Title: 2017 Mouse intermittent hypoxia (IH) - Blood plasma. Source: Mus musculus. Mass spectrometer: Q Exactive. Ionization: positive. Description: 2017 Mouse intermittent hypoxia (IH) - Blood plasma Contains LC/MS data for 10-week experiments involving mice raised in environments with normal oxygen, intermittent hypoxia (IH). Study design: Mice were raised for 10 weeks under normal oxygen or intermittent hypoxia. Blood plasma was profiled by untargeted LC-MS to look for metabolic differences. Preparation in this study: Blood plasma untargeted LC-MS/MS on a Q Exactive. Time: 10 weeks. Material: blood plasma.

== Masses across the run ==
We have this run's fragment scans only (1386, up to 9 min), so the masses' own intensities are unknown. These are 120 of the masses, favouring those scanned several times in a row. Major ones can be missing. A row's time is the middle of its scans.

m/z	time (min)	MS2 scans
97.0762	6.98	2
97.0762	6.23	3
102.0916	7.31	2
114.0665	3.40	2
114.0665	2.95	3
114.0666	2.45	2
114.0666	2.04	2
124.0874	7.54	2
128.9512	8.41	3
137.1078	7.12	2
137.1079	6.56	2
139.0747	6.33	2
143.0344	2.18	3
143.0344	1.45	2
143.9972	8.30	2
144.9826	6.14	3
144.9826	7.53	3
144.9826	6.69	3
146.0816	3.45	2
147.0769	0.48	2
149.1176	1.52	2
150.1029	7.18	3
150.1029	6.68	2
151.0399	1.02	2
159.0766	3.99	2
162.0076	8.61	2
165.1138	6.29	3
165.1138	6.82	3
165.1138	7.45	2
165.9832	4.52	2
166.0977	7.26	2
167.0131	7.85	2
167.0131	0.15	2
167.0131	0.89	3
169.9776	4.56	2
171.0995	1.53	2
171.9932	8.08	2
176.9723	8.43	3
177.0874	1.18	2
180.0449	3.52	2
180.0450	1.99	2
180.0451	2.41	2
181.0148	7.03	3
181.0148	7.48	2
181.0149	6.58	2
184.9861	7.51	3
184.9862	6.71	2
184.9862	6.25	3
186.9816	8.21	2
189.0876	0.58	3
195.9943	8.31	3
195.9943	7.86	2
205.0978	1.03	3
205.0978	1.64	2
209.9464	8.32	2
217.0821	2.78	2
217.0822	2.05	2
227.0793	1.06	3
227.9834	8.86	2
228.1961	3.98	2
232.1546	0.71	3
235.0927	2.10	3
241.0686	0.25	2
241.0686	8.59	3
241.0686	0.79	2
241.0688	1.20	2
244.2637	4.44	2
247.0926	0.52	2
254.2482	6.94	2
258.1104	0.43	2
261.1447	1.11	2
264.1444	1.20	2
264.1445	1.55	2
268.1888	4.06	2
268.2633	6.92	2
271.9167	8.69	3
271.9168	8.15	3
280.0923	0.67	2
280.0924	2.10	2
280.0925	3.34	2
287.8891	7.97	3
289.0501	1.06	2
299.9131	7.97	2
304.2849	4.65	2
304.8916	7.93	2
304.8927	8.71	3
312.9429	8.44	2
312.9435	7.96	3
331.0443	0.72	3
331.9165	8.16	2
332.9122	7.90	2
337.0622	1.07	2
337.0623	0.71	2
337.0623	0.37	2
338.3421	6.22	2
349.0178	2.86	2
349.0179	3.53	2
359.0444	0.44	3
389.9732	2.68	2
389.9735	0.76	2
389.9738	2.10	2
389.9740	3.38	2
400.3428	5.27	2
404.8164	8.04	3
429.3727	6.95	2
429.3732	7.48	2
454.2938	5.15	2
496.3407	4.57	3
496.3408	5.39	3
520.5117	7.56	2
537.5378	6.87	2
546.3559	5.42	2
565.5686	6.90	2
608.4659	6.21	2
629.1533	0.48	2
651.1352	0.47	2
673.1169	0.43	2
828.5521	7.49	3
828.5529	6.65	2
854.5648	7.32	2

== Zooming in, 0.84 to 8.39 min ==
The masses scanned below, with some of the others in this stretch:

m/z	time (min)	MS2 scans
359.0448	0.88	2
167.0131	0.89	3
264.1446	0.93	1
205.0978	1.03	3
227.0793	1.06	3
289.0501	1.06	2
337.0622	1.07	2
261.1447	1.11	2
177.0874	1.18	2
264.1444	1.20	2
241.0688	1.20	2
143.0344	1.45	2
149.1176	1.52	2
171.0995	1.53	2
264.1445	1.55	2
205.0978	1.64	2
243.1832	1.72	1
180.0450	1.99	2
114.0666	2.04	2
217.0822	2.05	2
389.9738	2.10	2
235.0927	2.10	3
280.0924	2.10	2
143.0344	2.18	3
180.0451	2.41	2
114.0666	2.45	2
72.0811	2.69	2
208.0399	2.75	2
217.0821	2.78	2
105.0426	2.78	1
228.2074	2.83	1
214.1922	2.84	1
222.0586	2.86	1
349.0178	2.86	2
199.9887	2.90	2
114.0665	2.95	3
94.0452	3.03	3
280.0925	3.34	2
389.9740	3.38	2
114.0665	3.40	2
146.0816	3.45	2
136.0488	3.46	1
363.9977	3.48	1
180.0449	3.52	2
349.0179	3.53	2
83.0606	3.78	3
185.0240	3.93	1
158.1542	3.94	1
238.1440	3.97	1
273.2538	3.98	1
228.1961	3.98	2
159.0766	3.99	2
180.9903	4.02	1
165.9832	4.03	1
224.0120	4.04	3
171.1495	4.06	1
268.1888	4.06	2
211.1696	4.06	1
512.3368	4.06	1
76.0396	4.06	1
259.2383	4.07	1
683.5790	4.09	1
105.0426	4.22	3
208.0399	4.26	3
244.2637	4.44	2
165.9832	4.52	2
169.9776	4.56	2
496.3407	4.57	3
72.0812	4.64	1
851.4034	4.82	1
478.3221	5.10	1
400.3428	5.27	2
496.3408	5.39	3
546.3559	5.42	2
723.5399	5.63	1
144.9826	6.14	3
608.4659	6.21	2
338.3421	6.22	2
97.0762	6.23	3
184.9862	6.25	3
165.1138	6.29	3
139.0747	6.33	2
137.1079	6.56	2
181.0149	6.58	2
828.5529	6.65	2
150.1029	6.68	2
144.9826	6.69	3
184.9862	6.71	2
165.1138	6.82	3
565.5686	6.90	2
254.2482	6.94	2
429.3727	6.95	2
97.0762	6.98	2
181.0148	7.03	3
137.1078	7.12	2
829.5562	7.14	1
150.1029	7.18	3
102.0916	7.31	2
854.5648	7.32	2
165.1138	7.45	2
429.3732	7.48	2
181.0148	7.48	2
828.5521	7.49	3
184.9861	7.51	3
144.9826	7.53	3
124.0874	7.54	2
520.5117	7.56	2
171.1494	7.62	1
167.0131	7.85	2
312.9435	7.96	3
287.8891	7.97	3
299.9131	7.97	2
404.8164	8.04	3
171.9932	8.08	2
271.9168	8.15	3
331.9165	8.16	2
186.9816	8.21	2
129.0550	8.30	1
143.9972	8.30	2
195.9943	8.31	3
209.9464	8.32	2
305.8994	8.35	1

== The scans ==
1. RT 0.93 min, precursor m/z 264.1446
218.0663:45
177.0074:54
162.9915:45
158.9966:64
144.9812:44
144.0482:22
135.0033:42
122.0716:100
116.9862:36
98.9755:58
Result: No confident formula. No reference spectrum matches.

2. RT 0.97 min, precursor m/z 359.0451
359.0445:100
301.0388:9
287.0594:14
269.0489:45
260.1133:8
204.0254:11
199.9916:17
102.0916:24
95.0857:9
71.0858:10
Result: By mass alone: 95.0857 C7H11+, 71.0858 C5H11+. No confident formula. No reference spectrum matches.

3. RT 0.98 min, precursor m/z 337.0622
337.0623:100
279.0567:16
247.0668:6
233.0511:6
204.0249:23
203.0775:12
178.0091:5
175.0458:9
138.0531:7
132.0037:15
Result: No confident formula. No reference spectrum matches.

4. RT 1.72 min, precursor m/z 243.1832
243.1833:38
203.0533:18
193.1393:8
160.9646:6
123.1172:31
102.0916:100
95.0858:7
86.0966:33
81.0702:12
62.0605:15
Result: By mass alone: 123.1172 C9H15+, 102.0916 C5H12NO+, 95.0858 C7H11+, 86.0966 C5H12N+, 81.0702 C6H9+, 62.0605 C2H8NO+. Often a marker: 86.0966 (leucine or isoleucine immonium); isomers are possible. No confident formula. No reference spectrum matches.

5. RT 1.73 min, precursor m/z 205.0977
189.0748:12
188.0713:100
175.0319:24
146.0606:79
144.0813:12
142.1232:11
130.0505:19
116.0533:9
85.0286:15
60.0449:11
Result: [M+H]+ of C11H12N2O2; best candidate, uncertain: Tryptophan, NC(Cc1c[nH]c2ccccc12)C(=O)O. (p = 0.52). Likely class: Indoles and derivatives.
Possible structures for C11H12N2O2 [M+H]+ (probability):
  Tryptophan, NC(Cc1c[nH]c2ccccc12)C(=O)O, p=52%
  2-(1H-indol-3-ylmethylamino)acetic acid, O=C(O)CNCc1c[nH]c2ccccc12, p=3%
  other, p=45%
Annotated peaks:
  188.0713 C11H10NO2+ (NH3 lost)
  146.0606 C9H8NO+ (C2H5NO lost)
  144.0813 C10H10N+ (CH3NO2 lost)
  85.0286 C4H5O2+
  60.0449 C2H6NO+

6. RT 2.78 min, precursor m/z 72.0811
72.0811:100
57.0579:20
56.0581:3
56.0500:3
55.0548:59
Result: Ion C4H10N+, likely [M+H]+ of C4H9N; structure open. (p = 0.87).
Annotated peaks:
  72.0811 precursor
  56.0500 C3H6N+ (CH4 lost)
  55.0548 C4H7+ (NH3 lost)

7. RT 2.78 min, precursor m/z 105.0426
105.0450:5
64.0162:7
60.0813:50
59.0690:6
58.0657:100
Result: The ion is C4H6N2Na+. Another ion of the same compound would help confirm this.

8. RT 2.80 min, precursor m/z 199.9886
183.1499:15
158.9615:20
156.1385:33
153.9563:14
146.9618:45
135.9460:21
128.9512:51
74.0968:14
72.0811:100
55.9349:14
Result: Likely inorganic or metal-containing ion. (p = 0.80)

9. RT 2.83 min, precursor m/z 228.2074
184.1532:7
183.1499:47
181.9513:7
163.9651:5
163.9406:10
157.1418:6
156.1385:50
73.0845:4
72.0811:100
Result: Tentative composition C12H26N3O+. (p = 0.58).
Annotated peaks:
  183.1499 C10H19N2O+ (C2H7N lost)
  156.1385 C9H18NO+ (C3H8N2 lost)
  72.0811 C4H10N+

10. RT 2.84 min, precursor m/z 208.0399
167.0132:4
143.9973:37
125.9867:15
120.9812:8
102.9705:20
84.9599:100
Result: Likely calcium adduct ion: CaC7H10N3O2+. (p = 0.80)

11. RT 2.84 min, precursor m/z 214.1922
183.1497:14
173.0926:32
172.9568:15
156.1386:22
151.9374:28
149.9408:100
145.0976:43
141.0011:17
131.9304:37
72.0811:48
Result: Losses from the precursor: CH5N to 183.1497. By mass alone: 72.0811 C4H10N+. No confident formula. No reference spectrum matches.

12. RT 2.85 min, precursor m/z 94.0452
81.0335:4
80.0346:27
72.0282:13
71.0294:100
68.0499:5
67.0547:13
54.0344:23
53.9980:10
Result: No confident formula. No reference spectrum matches.

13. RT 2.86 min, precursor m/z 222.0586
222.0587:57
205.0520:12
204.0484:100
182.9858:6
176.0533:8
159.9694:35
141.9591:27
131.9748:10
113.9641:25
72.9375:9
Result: Tentative composition C11H12NO2S+. This spectrum alone may not be enough to confirm it. (p = 0.79).
Annotated peaks:
  222.0587 precursor
  204.0484 C11H10NOS+ (H2O lost)
  176.0533 C10H10NS+ (CH2O2 lost)
  113.9641 C3NO2S+

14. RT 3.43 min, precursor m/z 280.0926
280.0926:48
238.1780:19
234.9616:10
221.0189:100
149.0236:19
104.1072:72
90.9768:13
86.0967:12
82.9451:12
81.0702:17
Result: [M+Na]+ of C8H20NO6P; probably Glycero-3-phosphocholine, C[N+](C)(C)CCOP(=O)([O-])OCC(O)CO or a near isomer. (p = 0.75). Likely class: Glycerophospholipids.
Possible structures for C8H20NO6P [M+Na]+ (probability):
  Glycero-3-phosphocholine, C[N+](C)(C)CCOP(=O)([O-])OCC(O)CO, p=35%
  beta-glycerylphosphocholine, C[N+](C)(C)CCOP(=O)([O-])OC(CO)CO, p=5%
  other, p=60%
Annotated peaks:
  280.0926 precursor
  221.0189 C5H11NaO6P+ (C3H9N lost)
  104.1072 C5H14NO+
  86.0967 C5H12N+
  81.0702 C6H9+

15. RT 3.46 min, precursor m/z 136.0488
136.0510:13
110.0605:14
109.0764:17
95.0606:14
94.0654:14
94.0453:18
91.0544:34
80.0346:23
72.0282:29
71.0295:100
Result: No confident formula. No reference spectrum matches.

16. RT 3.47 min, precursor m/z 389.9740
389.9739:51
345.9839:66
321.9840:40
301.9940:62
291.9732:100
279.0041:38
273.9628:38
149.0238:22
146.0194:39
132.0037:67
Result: Losses from the precursor: CO2 to 345.9839. No confident formula. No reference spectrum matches.

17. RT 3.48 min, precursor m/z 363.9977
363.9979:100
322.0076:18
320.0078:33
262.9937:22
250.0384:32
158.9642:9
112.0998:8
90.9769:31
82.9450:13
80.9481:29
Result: Losses from the precursor: CO2 to 320.0078. No confident formula. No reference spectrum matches.

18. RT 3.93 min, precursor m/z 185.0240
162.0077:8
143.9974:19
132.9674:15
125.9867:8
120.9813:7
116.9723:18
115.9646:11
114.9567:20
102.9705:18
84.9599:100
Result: Likely inorganic or metal-containing ion. (p = 0.80)

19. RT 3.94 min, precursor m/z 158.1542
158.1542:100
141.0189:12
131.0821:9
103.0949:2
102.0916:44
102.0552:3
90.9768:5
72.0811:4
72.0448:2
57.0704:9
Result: Ion C9H20NO+, likely [M+H]+ of C9H19NO; structure open. This scan alone may not settle the call. (p = 0.74).
Annotated peaks:
  158.1542 precursor
  102.0916 C5H12NO+ (C4H8 lost)
  72.0811 C4H10N+ (C5H10O lost)
  72.0448 C3H6NO+ (C6H14 lost)
  57.0704 C4H9+

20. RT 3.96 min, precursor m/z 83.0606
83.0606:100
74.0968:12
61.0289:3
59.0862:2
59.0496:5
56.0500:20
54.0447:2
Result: [M+H]+ of C4H6N2; best candidate, uncertain: Fomepizole, Cc1cn[nH]c1.

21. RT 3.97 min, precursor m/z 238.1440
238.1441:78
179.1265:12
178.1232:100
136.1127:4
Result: Ion C13H20NO3+, likely [M+H]+ of C13H19NO3; structure open. (p = 0.77).
Annotated peaks:
  238.1441 precursor
  178.1232 C11H16NO+ (C2H4O2 lost)
  136.1127 C9H14N+

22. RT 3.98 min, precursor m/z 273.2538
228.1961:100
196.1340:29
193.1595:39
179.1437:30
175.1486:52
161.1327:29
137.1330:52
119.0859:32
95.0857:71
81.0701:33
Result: Possibly a dimer of the ion at 137.1330. Losses from the precursor: C2H7N to 228.1961. By mass alone: 137.1330 C10H17+, 95.0857 C7H11+, 81.0701 C6H9+. Candidate ion formulas, none certain: C15H33N2O2+ 0.09. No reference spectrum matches.

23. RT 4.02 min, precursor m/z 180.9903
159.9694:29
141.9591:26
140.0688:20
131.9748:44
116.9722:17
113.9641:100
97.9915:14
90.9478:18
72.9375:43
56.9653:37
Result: Likely inorganic or metal-containing ion. (p = 0.80)

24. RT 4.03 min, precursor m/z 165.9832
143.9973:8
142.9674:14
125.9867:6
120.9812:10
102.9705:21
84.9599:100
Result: Likely inorganic or metal-containing ion. (p = 0.80)

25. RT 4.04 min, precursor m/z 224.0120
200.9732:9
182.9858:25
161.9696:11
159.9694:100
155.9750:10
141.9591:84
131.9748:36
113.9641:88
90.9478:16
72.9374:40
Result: Likely inorganic or metal-containing ion. (p = 0.80)

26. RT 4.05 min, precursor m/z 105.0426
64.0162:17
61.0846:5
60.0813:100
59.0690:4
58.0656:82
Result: The ion is C4H6N2Na+. Another ion of the same compound would help confirm this.

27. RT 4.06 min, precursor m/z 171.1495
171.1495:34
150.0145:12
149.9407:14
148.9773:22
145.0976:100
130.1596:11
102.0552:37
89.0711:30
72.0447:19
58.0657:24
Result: Tentative composition C9H19N2O+. This scan alone may not settle the call. Much of the strong signal is not assigned to this ion.

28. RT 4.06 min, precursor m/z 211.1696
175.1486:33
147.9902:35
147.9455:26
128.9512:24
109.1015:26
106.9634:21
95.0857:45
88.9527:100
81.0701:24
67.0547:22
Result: The ion is C13H23O2+. This scan alone may not settle the call. Much of the strong signal is not assigned to this ion.

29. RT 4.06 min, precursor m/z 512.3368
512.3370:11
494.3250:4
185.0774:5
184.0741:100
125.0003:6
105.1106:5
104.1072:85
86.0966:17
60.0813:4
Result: A weak lead: LPC 16:0;O, C24H50NO8P, [M+H]+. (p = 0.99).
Annotated peaks:
  512.3370 precursor
  494.3250 C24H49NO7P+ (H2O lost)
  184.0741 C5H15NO4P+
  125.0003 C2H6O4P+
  104.1072 C5H14NO+
  86.0966 C5H12N+
  60.0813 C3H10N+

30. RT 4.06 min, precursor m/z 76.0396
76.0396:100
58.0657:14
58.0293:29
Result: [M+H]+ of C2H5NO2; best candidate, uncertain: Glycine, NCC(=O)O. (p = 0.52). Likely class: Carboxylic acids and derivatives.
Possible structures for C2H5NO2 [M+H]+ (probability):
  Glycine, NCC(=O)O, p=52%
  other, p=48%
Annotated peaks:
  76.0396 precursor
  58.0293 C2H4NO+ (H2O lost)

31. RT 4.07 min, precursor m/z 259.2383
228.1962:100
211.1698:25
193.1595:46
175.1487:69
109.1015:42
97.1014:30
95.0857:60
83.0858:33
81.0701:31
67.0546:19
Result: Losses from the precursor: CH5N to 228.1962. By mass alone: 109.1015 C8H13+, 97.1014 C7H13+, 95.0857 C7H11+, 83.0858 C6H11+, 81.0701 C6H9+, 67.0546 C5H7+. Candidate ion formulas, none certain: C14H31N2O2+ 0.12. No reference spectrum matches.

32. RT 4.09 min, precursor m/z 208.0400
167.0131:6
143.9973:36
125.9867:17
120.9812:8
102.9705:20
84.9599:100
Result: Likely calcium adduct ion: CaC7H10N3O2+. (p = 0.80)

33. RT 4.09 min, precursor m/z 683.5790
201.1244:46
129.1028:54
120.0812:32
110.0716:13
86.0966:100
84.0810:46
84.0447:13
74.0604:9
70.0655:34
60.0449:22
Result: By mass alone: 129.1028 C6H13N2O+, 120.0812 C8H10N+, 86.0966 C5H12N+, 84.0810 C5H10N+, 84.0447 C4H6NO+, 74.0604 C3H8NO+, 70.0655 C4H8N+, 60.0449 C2H6NO+. Often a marker: 120.0812 (phenylalanine immonium), 86.0966 (leucine or isoleucine immonium), 84.0810 (lysine or pipecolate immonium); isomers are possible. No confident formula. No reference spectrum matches.

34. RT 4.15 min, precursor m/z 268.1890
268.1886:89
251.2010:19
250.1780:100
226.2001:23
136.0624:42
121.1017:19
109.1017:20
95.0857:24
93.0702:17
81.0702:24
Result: Losses from the precursor: H2O to 250.1780. By mass alone: 95.0857 C7H11+, 81.0702 C6H9+. No confident formula. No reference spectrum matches.

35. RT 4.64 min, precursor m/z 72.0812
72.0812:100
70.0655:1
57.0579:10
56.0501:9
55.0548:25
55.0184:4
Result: The ion is C4H10N+. (p = 1.00).
Annotated peaks:
  72.0812 precursor
  56.0501 C3H6N+ (CH4 lost)
  55.0548 C4H7+ (NH3 lost)

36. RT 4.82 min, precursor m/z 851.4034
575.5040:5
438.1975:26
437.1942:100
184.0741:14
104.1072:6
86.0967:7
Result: Tentative composition C48H60NaO12+. (p = 0.73).
Annotated peaks:
  437.1942 C24H30NaO6+

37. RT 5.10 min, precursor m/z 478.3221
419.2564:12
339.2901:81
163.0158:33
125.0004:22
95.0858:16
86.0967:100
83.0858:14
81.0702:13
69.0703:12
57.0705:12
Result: By mass alone: 95.0858 C7H11+, 86.0967 C5H12N+, 83.0858 C6H11+, 81.0702 C6H9+, 69.0703 C5H9+, 57.0705 C4H9+. No confident formula. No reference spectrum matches.

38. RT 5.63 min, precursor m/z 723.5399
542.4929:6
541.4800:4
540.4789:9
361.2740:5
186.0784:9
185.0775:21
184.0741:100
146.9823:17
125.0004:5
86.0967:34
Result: Tentative composition C39H77N2NaO6P+. (p = 0.75).
Annotated peaks:
  146.9823 C2H5NaO4P+
  86.0967 C5H12N+

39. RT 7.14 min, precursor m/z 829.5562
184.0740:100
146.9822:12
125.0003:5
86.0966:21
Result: Tentative composition C46H80NNaO8P+. (p = 0.82) Likely class: Glycerophospholipids. What was isolated is the M+1 isotope of that ion.

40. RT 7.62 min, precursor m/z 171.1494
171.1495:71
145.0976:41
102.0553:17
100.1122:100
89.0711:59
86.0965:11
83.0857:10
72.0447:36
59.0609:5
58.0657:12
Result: Ion C9H19N2O+, likely [M+H]+ of C9H18N2O; structure open. (p = 0.89).
Possible structures for C9H18N2O [M+H]+ (probability):
  3-amino-N-cyclohexylpropanamide, NCCC(=O)NC1CCCCC1, p=4%
  1-Cyclohexyl-3-ethylurea, CCNC(=O)NC1CCCCC1, p=4%
  2-amino-N-cyclohexylpropanamide, CC(N)C(=O)NC1CCCCC1, p=3%
  other, p=89%
Annotated peaks:
  171.1495 precursor
  100.1122 C6H14N+ (C3H5NO lost)
  89.0711 C3H9N2O+ (C6H10 lost)
  86.0965 C5H12N+ (C4H7NO lost)
  83.0857 C6H11+ (C3H8N2O lost)
  72.0447 C3H6NO+ (C6H13N lost)
  59.0609 C2H7N2+
  58.0657 C3H8N+

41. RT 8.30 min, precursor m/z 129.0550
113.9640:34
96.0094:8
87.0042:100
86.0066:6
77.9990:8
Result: Tentative composition C6H9O3+. This spectrum alone may not be enough to confirm it. Much of the strong signal is not assigned to this ion.

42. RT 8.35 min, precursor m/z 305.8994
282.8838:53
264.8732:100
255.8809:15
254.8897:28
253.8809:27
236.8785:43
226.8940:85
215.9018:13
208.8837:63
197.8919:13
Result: Likely inorganic or metal-containing ion. (p = 0.80)

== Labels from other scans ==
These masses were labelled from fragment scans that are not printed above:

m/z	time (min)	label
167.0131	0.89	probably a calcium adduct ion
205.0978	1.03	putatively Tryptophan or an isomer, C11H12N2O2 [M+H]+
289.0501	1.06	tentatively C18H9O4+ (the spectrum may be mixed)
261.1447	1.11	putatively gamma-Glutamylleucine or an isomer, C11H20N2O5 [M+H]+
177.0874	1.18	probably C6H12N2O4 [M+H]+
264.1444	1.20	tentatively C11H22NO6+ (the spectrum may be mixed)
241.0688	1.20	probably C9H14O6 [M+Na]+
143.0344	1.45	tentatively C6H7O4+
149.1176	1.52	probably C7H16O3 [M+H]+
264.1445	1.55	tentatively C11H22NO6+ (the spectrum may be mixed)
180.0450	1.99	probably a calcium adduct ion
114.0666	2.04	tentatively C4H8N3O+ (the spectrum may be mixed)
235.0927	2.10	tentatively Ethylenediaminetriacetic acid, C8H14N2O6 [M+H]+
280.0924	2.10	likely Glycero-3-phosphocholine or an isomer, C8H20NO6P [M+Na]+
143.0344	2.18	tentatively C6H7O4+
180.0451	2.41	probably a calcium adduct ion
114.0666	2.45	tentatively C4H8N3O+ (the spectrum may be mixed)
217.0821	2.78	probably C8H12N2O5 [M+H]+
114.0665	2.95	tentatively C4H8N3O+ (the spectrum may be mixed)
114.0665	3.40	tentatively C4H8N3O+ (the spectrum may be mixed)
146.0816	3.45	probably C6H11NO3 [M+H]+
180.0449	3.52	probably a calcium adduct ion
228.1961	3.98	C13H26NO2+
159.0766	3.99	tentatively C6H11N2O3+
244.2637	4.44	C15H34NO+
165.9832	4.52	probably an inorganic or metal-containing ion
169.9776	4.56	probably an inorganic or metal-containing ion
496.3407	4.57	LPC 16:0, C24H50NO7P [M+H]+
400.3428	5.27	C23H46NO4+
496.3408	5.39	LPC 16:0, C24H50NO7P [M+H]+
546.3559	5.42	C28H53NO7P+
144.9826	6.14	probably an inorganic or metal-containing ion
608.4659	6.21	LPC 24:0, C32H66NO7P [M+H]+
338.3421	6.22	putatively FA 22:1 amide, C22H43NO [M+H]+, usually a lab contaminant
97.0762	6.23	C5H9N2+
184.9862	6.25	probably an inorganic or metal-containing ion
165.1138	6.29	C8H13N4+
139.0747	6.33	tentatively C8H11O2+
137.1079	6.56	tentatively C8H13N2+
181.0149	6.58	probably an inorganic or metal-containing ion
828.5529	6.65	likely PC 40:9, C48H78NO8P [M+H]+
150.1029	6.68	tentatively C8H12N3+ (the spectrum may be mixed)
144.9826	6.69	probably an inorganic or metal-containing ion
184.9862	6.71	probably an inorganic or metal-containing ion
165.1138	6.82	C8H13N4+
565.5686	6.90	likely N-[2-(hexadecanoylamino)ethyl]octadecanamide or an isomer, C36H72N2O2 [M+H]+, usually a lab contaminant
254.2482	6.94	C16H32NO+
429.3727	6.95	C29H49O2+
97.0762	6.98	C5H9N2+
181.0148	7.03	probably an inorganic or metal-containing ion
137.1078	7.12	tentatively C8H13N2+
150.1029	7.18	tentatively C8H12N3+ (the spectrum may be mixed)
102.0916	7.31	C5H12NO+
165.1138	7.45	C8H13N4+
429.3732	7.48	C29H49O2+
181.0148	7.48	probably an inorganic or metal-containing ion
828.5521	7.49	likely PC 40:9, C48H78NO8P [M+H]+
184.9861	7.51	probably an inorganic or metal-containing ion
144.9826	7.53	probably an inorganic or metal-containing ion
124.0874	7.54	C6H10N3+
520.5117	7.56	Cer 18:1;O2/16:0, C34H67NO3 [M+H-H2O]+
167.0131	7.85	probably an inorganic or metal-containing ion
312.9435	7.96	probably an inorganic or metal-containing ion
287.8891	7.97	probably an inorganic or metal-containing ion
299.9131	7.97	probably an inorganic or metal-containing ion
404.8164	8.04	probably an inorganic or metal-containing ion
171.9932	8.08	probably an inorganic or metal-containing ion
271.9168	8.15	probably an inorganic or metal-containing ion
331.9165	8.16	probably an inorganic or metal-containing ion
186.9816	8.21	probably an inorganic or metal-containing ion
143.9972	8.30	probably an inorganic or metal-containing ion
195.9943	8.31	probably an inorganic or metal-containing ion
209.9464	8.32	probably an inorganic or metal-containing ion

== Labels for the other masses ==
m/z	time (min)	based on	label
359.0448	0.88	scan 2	no label
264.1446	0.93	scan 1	no label
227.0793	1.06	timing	probably [M+Na]+ of the molecule that gives 205.0978 (putatively Tryptophan or an isomer)
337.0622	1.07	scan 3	no label
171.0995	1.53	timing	probably [M+Na]+ of the molecule that gives 149.1176 (C7H16O3)
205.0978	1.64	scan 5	tentatively Tryptophan, C11H12N2O2 [M+H]+
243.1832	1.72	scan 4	no label
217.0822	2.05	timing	probably [M+H-H2O]+ of the molecule that gives 235.0927 (tentatively Ethylenediaminetriacetic acid)
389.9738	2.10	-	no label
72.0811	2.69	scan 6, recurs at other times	probably C4H9N [M+H]+ (perhaps background, or a peak's tail)
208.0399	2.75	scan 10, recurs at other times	probably a calcium adduct ion (perhaps background, or a peak's tail)
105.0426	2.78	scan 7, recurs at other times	probably C4H6N2Na+ (perhaps background, or a peak's tail)
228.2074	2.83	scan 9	tentatively C12H26N3O+
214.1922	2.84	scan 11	no label
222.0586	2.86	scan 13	tentatively C11H12NO2S+
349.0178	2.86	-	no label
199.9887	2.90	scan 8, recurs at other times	probably an inorganic or metal-containing ion (perhaps background, or a peak's tail)
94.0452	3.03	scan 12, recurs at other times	no label (perhaps background, or a peak's tail)
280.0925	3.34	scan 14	likely Glycero-3-phosphocholine or an isomer, C8H20NO6P [M+Na]+
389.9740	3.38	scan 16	no label
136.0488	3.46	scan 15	no label
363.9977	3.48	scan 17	no label
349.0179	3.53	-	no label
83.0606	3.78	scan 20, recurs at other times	tentatively Fomepizole, C4H6N2 [M+H]+ (perhaps background, or a peak's tail)
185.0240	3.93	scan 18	probably an inorganic or metal-containing ion
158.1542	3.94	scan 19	probably C9H19NO [M+H]+
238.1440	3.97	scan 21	probably C13H19NO3 [M+H]+
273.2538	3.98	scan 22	no label
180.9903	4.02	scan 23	probably an inorganic or metal-containing ion
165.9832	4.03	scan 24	probably an inorganic or metal-containing ion
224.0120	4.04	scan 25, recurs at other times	probably an inorganic or metal-containing ion (perhaps background, or a peak's tail)
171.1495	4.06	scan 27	tentatively C9H19N2O+ (the spectrum may be mixed)
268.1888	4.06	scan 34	no label
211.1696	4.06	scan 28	probably C13H23O2+ (the spectrum may be mixed)
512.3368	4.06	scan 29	tentatively LPC 16:0;O, C24H50NO8P [M+H]+
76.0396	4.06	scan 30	tentatively Glycine, C2H5NO2 [M+H]+
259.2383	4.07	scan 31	no label
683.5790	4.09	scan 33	no label
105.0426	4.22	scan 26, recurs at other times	probably C4H6N2Na+ (perhaps background, or a peak's tail)
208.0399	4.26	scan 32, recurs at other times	probably a calcium adduct ion (perhaps background, or a peak's tail)
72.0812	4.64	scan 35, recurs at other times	C4H10N+ (perhaps background, or a peak's tail)
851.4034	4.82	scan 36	tentatively C48H60NaO12+
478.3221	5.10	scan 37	no label
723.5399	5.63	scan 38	tentatively C39H77N2NaO6P+
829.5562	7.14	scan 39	perhaps an isotope peak of C46H80NNaO8P+
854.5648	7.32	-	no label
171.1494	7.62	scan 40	probably C9H18N2O [M+H]+
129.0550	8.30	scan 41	tentatively C6H9O3+ (the spectrum may be mixed)
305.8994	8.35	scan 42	probably an inorganic or metal-containing ion

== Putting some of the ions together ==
- At 1.03 min, 2 masses probably come from one molecule, putatively Tryptophan or an isomer (C11H12N2O2): 205.0978 [M+H]+ and 227.0793 [M+Na]+.
- At 1.52 min, 2 masses probably come from one molecule, C7H16O3: 149.1176 [M+H]+ and 171.0995 [M+Na]+.
- At 2.10 min, 2 masses probably come from one molecule, tentatively Ethylenediaminetriacetic acid (C8H14N2O6): 235.0927 [M+H]+ and 217.0822 [M+H-H2O]+.